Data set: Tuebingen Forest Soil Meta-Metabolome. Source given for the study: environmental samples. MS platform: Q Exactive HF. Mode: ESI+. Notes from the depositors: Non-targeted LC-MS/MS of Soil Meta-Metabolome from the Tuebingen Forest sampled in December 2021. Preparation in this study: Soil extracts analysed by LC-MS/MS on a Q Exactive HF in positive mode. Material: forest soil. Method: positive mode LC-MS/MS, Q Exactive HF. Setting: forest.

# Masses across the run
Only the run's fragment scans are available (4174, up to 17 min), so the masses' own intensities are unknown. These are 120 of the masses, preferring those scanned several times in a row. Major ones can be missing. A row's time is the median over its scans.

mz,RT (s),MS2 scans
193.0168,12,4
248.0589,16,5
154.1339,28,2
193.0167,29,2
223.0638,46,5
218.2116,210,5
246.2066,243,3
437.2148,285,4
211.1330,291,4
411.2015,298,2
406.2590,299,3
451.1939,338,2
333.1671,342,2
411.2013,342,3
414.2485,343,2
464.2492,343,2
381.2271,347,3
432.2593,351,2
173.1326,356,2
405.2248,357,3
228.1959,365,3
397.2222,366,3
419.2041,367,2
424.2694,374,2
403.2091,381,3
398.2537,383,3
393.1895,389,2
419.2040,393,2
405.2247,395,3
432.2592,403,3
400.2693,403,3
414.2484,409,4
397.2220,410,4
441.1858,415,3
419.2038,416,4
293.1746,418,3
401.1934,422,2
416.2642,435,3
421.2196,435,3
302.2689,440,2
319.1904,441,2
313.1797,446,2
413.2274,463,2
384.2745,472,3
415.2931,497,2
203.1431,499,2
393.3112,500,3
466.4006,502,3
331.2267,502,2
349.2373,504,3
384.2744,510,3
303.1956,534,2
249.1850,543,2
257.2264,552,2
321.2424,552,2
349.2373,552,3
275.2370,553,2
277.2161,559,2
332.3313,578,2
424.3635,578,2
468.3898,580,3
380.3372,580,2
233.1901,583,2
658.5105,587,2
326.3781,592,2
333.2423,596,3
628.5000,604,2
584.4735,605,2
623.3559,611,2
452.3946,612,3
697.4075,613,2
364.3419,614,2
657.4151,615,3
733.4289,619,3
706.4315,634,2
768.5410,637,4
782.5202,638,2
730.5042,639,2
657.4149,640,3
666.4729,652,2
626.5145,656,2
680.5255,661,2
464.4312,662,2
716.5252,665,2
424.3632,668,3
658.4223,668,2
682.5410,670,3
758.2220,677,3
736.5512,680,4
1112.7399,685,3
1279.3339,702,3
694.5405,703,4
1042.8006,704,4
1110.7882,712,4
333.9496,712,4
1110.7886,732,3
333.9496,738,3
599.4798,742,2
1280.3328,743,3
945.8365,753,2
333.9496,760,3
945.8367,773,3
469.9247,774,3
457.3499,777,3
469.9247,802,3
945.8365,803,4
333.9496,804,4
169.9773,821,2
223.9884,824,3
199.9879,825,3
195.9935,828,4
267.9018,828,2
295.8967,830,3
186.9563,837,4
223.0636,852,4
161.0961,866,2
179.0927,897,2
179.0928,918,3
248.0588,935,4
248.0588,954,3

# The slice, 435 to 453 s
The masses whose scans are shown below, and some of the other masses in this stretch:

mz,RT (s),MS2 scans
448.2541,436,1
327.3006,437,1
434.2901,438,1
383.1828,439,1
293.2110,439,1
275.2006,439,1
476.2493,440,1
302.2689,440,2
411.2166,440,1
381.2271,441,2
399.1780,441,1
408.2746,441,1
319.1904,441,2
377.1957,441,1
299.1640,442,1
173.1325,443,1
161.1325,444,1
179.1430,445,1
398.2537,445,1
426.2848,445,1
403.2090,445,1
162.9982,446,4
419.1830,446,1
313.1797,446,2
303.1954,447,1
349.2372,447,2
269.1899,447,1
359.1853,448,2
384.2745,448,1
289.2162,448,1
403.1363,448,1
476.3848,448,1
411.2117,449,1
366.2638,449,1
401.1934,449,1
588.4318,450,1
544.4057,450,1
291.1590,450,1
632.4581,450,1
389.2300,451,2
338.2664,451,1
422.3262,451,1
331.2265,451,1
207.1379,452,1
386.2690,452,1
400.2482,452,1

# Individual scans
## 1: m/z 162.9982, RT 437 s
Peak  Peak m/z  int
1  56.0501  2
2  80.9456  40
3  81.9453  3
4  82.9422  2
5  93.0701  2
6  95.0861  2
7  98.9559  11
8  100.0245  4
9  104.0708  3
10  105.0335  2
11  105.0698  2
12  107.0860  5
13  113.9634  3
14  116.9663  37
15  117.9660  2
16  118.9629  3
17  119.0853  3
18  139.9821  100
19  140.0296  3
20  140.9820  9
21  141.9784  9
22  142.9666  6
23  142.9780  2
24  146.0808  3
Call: Likely inorganic or metal-containing ion.

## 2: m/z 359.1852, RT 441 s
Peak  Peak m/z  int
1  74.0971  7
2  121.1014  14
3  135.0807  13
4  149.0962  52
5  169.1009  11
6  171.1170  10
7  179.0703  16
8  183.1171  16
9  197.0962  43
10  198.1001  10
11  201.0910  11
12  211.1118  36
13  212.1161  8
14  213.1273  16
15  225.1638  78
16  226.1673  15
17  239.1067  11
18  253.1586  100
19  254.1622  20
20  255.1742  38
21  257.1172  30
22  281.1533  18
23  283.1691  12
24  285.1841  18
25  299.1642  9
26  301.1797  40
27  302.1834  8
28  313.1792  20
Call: Ion formula C21H27O5+; adduct and structure open.
Peaks: 301.1797 C19H25O3+ loss of C2H2O2; 299.1642 C19H23O3+ loss of C2H4O2; 283.1691 C19H23O2+ loss of C2H4O3; 281.1533 C19H21O2+ loss of C2H6O3; 257.1172 C16H17O3+; 255.1742 C18H23O+; 253.1586 C18H21O+; 239.1067 C16H15O2+; 225.1638 C17H21+; 213.1273 C15H17O+; 211.1118 C15H15O+; 201.0910 C13H13O2+; 197.0962 C14H13O+; 183.1171 C14H15+; 179.0703 C10H11O3+; 171.1170 C13H15+; 169.1009 C13H13+; 149.0962 C10H13O+; 135.0807 C9H11O+

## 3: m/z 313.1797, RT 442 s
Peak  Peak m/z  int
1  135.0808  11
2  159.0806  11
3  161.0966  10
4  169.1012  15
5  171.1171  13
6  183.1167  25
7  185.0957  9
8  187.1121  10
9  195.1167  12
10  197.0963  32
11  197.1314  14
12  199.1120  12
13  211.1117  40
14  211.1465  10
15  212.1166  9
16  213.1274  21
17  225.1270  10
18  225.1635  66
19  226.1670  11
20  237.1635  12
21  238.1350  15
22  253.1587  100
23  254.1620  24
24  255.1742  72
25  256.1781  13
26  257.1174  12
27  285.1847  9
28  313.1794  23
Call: Ion formula C20H25O3+; adduct and structure open.
Possible structures (probability): trenbolone acetate, CC(=O)OC1CCC2C3CCC4=CC(=O)CCC4=C3C=CC12C as [M+H]+, p=22%; CC#CCC1=C(C)C(O)(C=CC(C)=CC(=O)OC)C(C)(C)CC1=O as [M+H-H2O]+, p=6%; C=C1CC23C=CC4=C(C(=O)OC)C(=O)CCC4(C)C2CCC1C3 as [M+H]+, p=4%; C=CC1=CC2C(=O)OC13C(C(=O)OC)C(C)(C=C)CCC3C2(C)C as [M+H-H2O]+, p=3%; not listed, p=65%
Peaks: 313.1794 C20H25O3+ (precursor); 285.1847 C19H25O2+ loss of CO; 257.1174 C16H17O3+ loss of C4H8; 255.1742 C18H23O+ loss of C2H2O2; 253.1587 C18H21O+ loss of C2H4O2; 238.1350 C17H18O+•; 237.1635 C18H21+ loss of C2H4O3; 225.1635 C17H21+ loss of C3H4O3; 225.1270 C16H17O+ loss of C4H8O2; 213.1274 C15H17O+; 211.1117 C15H15O+; 199.1120 C14H15O+; 197.0963 C14H13O+; 195.1167 C15H15+; 187.1121 C13H15O+; 185.0957 C13H13O+; 183.1167 C14H15+; 171.1171 C13H15+; 169.1012 C13H13+; 161.0966 C11H13O+; 159.0806 C11H11O+; 135.0808 C9H11O+

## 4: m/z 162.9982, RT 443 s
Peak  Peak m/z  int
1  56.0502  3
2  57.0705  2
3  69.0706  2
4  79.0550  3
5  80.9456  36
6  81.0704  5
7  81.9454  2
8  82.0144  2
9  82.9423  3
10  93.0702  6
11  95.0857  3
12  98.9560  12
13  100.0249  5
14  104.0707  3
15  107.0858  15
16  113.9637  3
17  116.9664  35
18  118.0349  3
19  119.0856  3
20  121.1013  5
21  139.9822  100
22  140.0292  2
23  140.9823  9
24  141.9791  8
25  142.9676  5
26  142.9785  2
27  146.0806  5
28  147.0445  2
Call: Likely inorganic or metal-containing ion. A better scan would help confirm this.

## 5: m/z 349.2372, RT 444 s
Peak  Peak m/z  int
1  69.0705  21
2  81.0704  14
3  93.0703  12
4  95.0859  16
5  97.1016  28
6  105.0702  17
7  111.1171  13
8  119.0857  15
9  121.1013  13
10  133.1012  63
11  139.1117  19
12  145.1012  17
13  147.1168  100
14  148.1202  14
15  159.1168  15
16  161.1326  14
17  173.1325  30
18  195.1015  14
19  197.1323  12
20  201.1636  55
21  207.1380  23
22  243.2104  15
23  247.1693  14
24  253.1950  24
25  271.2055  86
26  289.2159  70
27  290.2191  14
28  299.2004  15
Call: Likely formula C21H32O4 ([M+H]+, ion C21H33O4+).
Peaks: 299.2004 C20H27O2+; 289.2159 C19H29O2+ loss of C2H4O2; 271.2055 C19H27O+ loss of C2H6O3; 253.1950 C19H25+; 247.1693 C16H23O2+; 243.2104 C18H27+; 207.1380 C13H19O2+; 201.1636 C15H21+; 195.1015 C11H15O3+; 173.1325 C13H17+; 161.1326 C12H17+; 159.1168 C12H15+; 147.1168 C11H15+; 145.1012 C11H13+; 139.1117 C9H15O+; 119.0857 C9H11+; 111.1171 C8H15+; 105.0702 C8H9+; 97.1016 C7H13+; 95.0859 C7H11+; 93.0703 C7H9+; 81.0704 C6H9+; 69.0705 C5H9+

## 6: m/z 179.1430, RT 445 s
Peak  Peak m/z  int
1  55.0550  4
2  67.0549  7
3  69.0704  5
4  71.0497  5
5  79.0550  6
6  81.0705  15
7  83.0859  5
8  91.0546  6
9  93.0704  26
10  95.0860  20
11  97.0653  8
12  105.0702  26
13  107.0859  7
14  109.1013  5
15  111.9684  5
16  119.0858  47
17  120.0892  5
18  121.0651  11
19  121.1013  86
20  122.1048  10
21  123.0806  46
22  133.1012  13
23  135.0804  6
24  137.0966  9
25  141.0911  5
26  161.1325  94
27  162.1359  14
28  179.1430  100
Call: Ion formula C12H19O+; adduct and structure open.
Peaks: 179.1430 C12H19O+ (precursor); 161.1325 C12H17+ loss of H2O; 137.0966 C9H13O+ loss of C3H6; 135.0804 C9H11O+ loss of C3H8; 123.0806 C8H11O+ loss of C4H8; 121.0651 C8H9O+ loss of C4H10; 119.0858 C9H11+ loss of C3H8O; 109.1013 C8H13+ loss of C4H6O; 107.0859 C8H11+ loss of C4H8O; 105.0702 C8H9+ loss of C4H10O; 97.0653 C6H9O+ loss of C6H10; 95.0860 C7H11+ loss of C5H8O; 93.0704 C7H9+ loss of C5H10O; 91.0546 C7H7+ loss of C5H12O; 83.0859 C6H11+ loss of C6H8O; 81.0705 C6H9+ loss of C6H10O; 79.0550 C6H7+; 71.0497 C4H7O+; 69.0704 C5H9+; 67.0549 C5H7+; 55.0550 C4H7+

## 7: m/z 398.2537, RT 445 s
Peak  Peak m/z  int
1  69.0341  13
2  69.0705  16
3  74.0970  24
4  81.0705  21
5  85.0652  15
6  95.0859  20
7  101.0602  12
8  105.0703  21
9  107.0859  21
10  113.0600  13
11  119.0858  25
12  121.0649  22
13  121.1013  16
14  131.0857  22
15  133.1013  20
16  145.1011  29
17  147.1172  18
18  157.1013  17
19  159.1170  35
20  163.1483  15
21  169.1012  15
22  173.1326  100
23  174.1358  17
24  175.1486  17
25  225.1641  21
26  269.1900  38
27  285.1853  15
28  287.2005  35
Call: Best ion formula, uncertain: C21H36NO6+.
Peaks: 287.2005 C19H27O2+; 285.1853 C19H25O2+; 269.1900 C19H25O+; 175.1486 C13H19+; 173.1326 C13H17+; 169.1012 C13H13+; 163.1483 C12H19+; 159.1170 C12H15+; 157.1013 C12H13+; 147.1172 C11H15+; 145.1011 C11H13+; 131.0857 C10H11+; 121.0649 C8H9O+; 119.0858 C9H11+; 113.0600 C6H9O2+; 107.0859 C8H11+; 105.0703 C8H9+; 101.0602 C5H9O2+; 95.0859 C7H11+; 85.0652 C5H9O+; 81.0705 C6H9+; 69.0705 C5H9+; 69.0341 C4H5O+

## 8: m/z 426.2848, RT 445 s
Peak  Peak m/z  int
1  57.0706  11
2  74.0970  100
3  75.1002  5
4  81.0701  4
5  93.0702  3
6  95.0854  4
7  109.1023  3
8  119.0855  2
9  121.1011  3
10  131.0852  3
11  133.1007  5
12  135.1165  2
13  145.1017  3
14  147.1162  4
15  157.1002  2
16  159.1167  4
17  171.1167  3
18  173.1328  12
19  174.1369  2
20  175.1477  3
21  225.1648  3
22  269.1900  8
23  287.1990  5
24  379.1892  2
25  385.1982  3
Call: Best ion formula, uncertain: C23H40NO6+.
Peaks: 173.1328 C13H17+; 147.1162 C11H15+; 74.0970 C4H12N+; 57.0706 C4H9+

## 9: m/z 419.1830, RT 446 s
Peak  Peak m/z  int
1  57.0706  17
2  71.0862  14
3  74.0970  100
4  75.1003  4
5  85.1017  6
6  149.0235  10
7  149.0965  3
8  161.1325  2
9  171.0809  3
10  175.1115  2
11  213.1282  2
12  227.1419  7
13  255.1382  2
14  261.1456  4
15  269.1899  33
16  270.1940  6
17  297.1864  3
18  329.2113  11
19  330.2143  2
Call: Best ion formula, uncertain: C21H32KO6+. This ion alone may not settle the call. Much of the strong signal is not assigned to this ion.

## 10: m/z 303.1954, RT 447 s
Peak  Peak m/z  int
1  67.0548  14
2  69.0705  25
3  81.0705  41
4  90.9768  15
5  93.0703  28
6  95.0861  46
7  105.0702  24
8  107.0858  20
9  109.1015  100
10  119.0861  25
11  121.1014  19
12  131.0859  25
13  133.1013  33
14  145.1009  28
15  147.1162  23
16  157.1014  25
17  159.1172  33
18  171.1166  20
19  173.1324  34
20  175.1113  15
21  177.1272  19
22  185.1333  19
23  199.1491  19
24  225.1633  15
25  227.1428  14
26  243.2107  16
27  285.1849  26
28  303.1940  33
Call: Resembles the [M+H]+ spectrum of 7-hydroxy-10-(hydroxymethyl)-4,8,11,15-tetramethylbicyclo[11.2.0]pentadeca-4,8,14-trien-6-one (CC1=CC(=O)C(O)C(C)=CC(CO)C(C)CC2C=C(C)C2CC1, m/z 319.2268); the precursor differs by -CH4. Ion C19H27O3+, neutral C19H26O3. The scaffold is a hypothesis.
Peaks: 303.1940 C19H27O3+ (precursor); 199.1491 C15H19+; 185.1333 C14H17+; 175.1113 C12H15O+; 173.1324 C13H17+; 171.1166 C13H15+; 159.1172 C12H15+; 157.1014 C12H13+; 147.1162 C11H15+; 145.1009 C11H13+; 131.0859 C10H11+; 119.0861 C9H11+; 109.1015 C8H13+; 107.0858 C8H11+; 105.0702 C8H9+; 95.0861 C7H11+; 93.0703 C7H9+; 81.0705 C6H9+; 69.0705 C5H9+; 67.0548 C5H7+

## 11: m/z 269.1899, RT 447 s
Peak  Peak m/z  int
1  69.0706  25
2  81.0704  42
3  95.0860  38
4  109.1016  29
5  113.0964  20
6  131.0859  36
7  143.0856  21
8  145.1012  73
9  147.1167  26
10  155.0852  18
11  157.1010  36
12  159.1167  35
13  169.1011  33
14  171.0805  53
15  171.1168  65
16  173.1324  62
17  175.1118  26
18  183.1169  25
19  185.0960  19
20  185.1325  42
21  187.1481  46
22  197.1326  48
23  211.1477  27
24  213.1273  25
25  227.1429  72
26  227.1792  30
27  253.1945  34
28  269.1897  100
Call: Ion formula C19H25O+; adduct and structure open.
Peaks: 269.1897 C19H25O+ (precursor); 227.1792 C17H23+ loss of C2H2O; 227.1429 C16H19O+ loss of C3H6; 213.1273 C15H17O+ loss of C4H8; 211.1477 C16H19+ loss of C3H6O; 197.1326 C15H17+ loss of C4H8O; 187.1481 C14H19+ loss of C5H6O; 185.1325 C14H17+ loss of C5H8O; 185.0960 C13H13O+ loss of C6H12; 183.1169 C14H15+ loss of C5H10O; 175.1118 C12H15O+ loss of C7H10; 173.1324 C13H17+ loss of C6H8O; 171.1168 C13H15+ loss of C6H10O; 171.0805 C12H11O+ loss of C7H14; 169.1011 C13H13+; 159.1167 C12H15+; 157.1010 C12H13+; 155.0852 C12H11+; 147.1167 C11H15+; 145.1012 C11H13+; 143.0856 C11H11+; 131.0859 C10H11+; 113.0964 C7H13O+; 109.1016 C8H13+; 95.0860 C7H11+; 81.0704 C6H9+; 69.0706 C5H9+

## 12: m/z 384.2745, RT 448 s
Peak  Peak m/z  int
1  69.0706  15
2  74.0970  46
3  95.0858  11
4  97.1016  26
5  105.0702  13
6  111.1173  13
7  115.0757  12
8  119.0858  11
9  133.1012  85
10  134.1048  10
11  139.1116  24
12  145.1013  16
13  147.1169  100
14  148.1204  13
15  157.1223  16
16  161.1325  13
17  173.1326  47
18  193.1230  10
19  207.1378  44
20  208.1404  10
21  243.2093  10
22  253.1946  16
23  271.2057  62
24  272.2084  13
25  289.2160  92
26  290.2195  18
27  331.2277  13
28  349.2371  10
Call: Ion formula C21H38NO5+; adduct and structure open.
Peaks: 349.2371 C21H33O4+ loss of H2O + NH3; 331.2277 C21H31O3+ loss of 2 H2O + NH3; 289.2160 C19H29O2+; 271.2057 C19H27O+; 253.1946 C19H25+; 207.1378 C13H19O2+; 193.1230 C12H17O2+; 173.1326 C13H17+; 161.1325 C12H17+; 157.1223 C9H17O2+; 147.1169 C11H15+; 145.1013 C11H13+; 139.1116 C9H15O+; 119.0858 C9H11+; 115.0757 C6H11O2+; 111.1173 C8H15+; 105.0702 C8H9+; 97.1016 C7H13+; 95.0858 C7H11+; 69.0706 C5H9+

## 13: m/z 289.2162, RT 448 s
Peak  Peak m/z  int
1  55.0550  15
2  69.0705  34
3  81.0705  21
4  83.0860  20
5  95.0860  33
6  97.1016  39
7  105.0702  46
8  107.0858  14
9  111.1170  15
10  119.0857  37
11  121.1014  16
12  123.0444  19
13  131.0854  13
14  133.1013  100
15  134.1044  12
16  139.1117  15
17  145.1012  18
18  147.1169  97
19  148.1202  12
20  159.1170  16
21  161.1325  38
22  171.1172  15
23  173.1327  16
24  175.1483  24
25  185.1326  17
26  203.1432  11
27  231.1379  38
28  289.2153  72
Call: Ion formula C19H29O2+; adduct and structure open.
Peaks: 289.2153 C19H29O2+ (precursor); 231.1379 C15H19O2+ loss of C4H10; 203.1432 C14H19O+ loss of C5H10O; 185.1326 C14H17+; 175.1483 C13H19+; 173.1327 C13H17+; 171.1172 C13H15+; 161.1325 C12H17+; 159.1170 C12H15+; 147.1169 C11H15+; 145.1012 C11H13+; 139.1117 C9H15O+; 131.0854 C10H11+; 123.0444 C7H7O2+; 119.0857 C9H11+; 111.1170 C8H15+; 107.0858 C8H11+; 105.0702 C8H9+; 97.1016 C7H13+; 95.0860 C7H11+; 83.0860 C6H11+; 81.0705 C6H9+; 69.0705 C5H9+; 55.0550 C4H7+

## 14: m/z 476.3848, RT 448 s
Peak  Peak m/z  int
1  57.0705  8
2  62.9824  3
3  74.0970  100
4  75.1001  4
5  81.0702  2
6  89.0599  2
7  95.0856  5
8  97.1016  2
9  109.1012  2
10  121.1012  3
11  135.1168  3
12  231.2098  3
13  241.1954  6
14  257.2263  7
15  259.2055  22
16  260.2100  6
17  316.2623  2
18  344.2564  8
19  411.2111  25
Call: Small ions: 74.0970 C4H12N+. Ranked ion formulas (unconfirmed): C28H50N3O3+ 0.27.

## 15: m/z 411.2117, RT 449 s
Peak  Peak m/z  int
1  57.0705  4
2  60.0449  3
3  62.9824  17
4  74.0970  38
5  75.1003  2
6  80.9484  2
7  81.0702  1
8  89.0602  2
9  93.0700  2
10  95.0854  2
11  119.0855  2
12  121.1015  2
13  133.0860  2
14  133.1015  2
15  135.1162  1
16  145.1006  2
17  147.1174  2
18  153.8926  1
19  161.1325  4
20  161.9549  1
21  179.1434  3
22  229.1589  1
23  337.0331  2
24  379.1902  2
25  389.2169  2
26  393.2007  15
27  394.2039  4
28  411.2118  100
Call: Small ions: 161.1325 C12H17+, 93.0700 C7H9+, 74.0970 C4H12N+, 60.0449 C2H6NO+.

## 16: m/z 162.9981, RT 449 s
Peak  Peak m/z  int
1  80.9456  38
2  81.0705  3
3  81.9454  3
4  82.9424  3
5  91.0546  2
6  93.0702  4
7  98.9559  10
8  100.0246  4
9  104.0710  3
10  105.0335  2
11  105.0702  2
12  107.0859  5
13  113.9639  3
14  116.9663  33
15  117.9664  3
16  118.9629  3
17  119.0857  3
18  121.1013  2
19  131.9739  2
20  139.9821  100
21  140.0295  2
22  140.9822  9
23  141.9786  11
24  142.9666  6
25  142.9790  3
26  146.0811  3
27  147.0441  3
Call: Likely inorganic or metal-containing ion.

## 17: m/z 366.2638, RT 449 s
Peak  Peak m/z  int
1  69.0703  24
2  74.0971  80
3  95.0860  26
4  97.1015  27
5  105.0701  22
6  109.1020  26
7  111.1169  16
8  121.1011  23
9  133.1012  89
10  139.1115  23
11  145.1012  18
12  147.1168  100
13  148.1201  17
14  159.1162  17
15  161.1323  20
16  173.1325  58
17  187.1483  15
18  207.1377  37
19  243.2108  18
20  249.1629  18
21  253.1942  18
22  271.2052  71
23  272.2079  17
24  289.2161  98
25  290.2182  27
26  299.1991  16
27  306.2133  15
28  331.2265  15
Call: Appears at about the same time as scan 5, and the two masses fit one molecule, C21H32O4, as [M+H]+ there and [M+NH4]+ here. That would make the ion C21H36NO4+.
Peaks: 331.2265 C21H31O3+ loss of H2O + NH3; 289.2161 C19H29O2+ loss of C2H7NO2; 243.2108 C18H27+; 207.1377 C13H19O2+; 187.1483 C14H19+; 173.1325 C13H17+; 161.1323 C12H17+; 147.1168 C11H15+; 145.1012 C11H13+; 139.1115 C9H15O+; 111.1169 C8H15+; 109.1020 C8H13+; 105.0701 C8H9+; 97.1015 C7H13+; 95.0860 C7H11+; 69.0703 C5H9+

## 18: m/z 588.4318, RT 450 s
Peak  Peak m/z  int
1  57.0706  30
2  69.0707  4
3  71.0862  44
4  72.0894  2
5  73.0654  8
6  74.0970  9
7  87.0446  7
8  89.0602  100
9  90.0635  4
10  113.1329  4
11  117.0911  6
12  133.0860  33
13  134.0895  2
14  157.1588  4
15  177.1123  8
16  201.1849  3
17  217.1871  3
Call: Likely formula C28H58O11 ([M+NH4]+, ion C28H62NO11+).
Possible structures for C28H58O11 [M+NH4]+ (probability): CCCCCCCCOCCOCCOCCOCCOCCOCCOCCOCCOCCOCCO, p=50%; CCCCC(CC)COCCOCCOCCOCCOCCOCCOCCOCCOCCOCCO, p=6%; not listed, p=44%
Peaks: 177.1123 C8H17O4+; 117.0911 C6H13O2+; 89.0602 C4H9O2+; 87.0446 C4H7O2+; 73.0654 C4H9O+; 71.0862 C5H11+; 57.0706 C4H9+

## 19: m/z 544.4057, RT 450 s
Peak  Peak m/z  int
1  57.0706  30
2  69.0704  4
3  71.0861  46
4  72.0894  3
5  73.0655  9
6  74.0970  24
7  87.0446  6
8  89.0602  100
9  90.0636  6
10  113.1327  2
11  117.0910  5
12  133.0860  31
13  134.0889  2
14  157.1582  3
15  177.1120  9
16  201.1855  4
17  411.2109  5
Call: Ion formula C26H58NO10+; adduct and structure open. Likely class: Organooxygen compounds.
Peaks: 201.1855 C12H25O2+; 177.1120 C8H17O4+; 117.0910 C6H13O2+; 89.0602 C4H9O2+; 87.0446 C4H7O2+; 73.0655 C4H9O+; 71.0861 C5H11+; 57.0706 C4H9+

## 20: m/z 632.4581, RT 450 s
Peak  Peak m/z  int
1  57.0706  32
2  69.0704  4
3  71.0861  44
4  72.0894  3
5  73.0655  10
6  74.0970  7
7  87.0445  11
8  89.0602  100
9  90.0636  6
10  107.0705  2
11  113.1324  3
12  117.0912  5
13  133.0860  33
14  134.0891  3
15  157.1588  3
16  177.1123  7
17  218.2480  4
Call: Ion formula C30H66NO12+; adduct and structure open.
Peaks: 177.1123 C8H17O4+; 117.0912 C6H13O2+; 89.0602 C4H9O2+; 87.0445 C4H7O2+; 73.0655 C4H9O+; 71.0861 C5H11+; 69.0704 C5H9+; 57.0706 C4H9+

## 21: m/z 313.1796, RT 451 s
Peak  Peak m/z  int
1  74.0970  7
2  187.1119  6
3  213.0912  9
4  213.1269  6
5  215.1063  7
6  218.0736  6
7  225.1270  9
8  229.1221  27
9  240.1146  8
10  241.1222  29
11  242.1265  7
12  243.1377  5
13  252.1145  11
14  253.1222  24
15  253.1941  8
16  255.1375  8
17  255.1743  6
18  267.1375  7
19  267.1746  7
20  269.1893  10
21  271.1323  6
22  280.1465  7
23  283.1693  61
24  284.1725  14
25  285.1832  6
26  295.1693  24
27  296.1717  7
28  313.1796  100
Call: Ion formula C20H25O3+; adduct and structure open.
Peaks: 313.1796 C20H25O3+ (precursor); 295.1693 C20H23O2+ loss of H2O; 283.1693 C19H23O2+ loss of CH2O; 280.1465 C19H20O2+•; 267.1746 C19H23O+ loss of CH2O2; 267.1375 C18H19O2+ loss of C2H6O; 255.1743 C18H23O+ loss of C2H2O2; 255.1375 C17H19O2+ loss of C3H6O; 253.1222 C17H17O2+ loss of C3H8O; 252.1145 C17H16O2+•; 243.1377 C16H19O2+ loss of C4H6O; 241.1222 C16H17O2+ loss of C4H8O; 240.1146 C16H16O2+•; 229.1221 C15H17O2+ loss of C5H8O; 225.1270 C16H17O+ loss of C4H8O2; 215.1063 C14H15O2+ loss of C6H10O; 213.1269 C15H17O+; 213.0912 C14H13O2+; 187.1119 C13H15O+

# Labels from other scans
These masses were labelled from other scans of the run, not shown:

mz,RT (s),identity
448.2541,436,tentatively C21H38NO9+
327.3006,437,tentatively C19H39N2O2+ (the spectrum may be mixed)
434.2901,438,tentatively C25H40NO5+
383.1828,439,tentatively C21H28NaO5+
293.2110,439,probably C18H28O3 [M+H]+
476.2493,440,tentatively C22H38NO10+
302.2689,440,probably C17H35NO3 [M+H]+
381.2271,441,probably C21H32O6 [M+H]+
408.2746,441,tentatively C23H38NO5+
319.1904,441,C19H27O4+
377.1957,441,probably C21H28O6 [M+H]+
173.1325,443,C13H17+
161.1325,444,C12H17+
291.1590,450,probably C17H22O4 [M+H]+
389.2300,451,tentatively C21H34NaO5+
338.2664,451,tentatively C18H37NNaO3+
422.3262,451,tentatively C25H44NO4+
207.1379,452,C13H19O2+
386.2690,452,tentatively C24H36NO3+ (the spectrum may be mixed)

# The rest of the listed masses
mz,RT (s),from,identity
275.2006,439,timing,probably [M+H-H2O]+ of the molecule that gives 293.2110 (C18H28O3)
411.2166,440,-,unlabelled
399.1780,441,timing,probably [M+Na]+ of the molecule that gives 377.1957 (C21H28O6)
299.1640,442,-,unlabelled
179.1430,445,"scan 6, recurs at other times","C12H19O+ (perhaps background, or a peak's tail)"
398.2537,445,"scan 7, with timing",probably [M+NH4]+ of the molecule that gives 381.2271 (C21H32O6)
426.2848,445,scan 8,tentatively C23H40NO6+
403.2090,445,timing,probably [M+Na]+ of the molecule that gives 381.2271 (C21H32O6)
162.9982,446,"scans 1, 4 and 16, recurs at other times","probably an inorganic or metal-containing ion (perhaps background, or a peak's tail)"
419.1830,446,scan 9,tentatively C21H32KO6+ (the spectrum may be mixed)
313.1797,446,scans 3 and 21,C20H25O3+
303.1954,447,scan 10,probably C19H26O3 [M+H]+
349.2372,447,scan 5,probably C21H32O4 [M+H]+
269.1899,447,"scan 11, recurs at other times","C19H25O+ (perhaps background, or a peak's tail)"
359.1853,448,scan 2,C21H27O5+
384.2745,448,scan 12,C21H38NO5+
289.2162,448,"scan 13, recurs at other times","C19H29O2+ (perhaps background, or a peak's tail)"
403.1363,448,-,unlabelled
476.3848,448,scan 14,unlabelled
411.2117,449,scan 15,unlabelled
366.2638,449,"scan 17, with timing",probably [M+NH4]+ of the molecule that gives 349.2372 (C21H32O4)
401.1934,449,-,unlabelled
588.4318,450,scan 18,probably C28H58O11 [M+NH4]+
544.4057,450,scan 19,C26H58NO10+
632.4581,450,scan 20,C30H66NO12+
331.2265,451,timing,probably [M+H-H2O]+ of the molecule that gives 349.2372 (C21H32O4)
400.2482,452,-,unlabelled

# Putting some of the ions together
- At 439 s, 2 masses probably come from one molecule, C18H28O3: 293.2110 [M+H]+ and 275.2006 [M+H-H2O]+.
- At 441 s, 3 masses probably come from one molecule, C21H32O6: 381.2271 [M+H]+, 403.2090 [M+Na]+ and 398.2537 [M+NH4]+.
- At 441 s, 2 masses probably come from one molecule, C21H28O6: 377.1957 [M+H]+ and 399.1780 [M+Na]+.
- At 447 s, 3 masses probably come from one molecule, C21H32O4: 349.2372 [M+H]+, 366.2638 [M+NH4]+ and 331.2265 [M+H-H2O]+.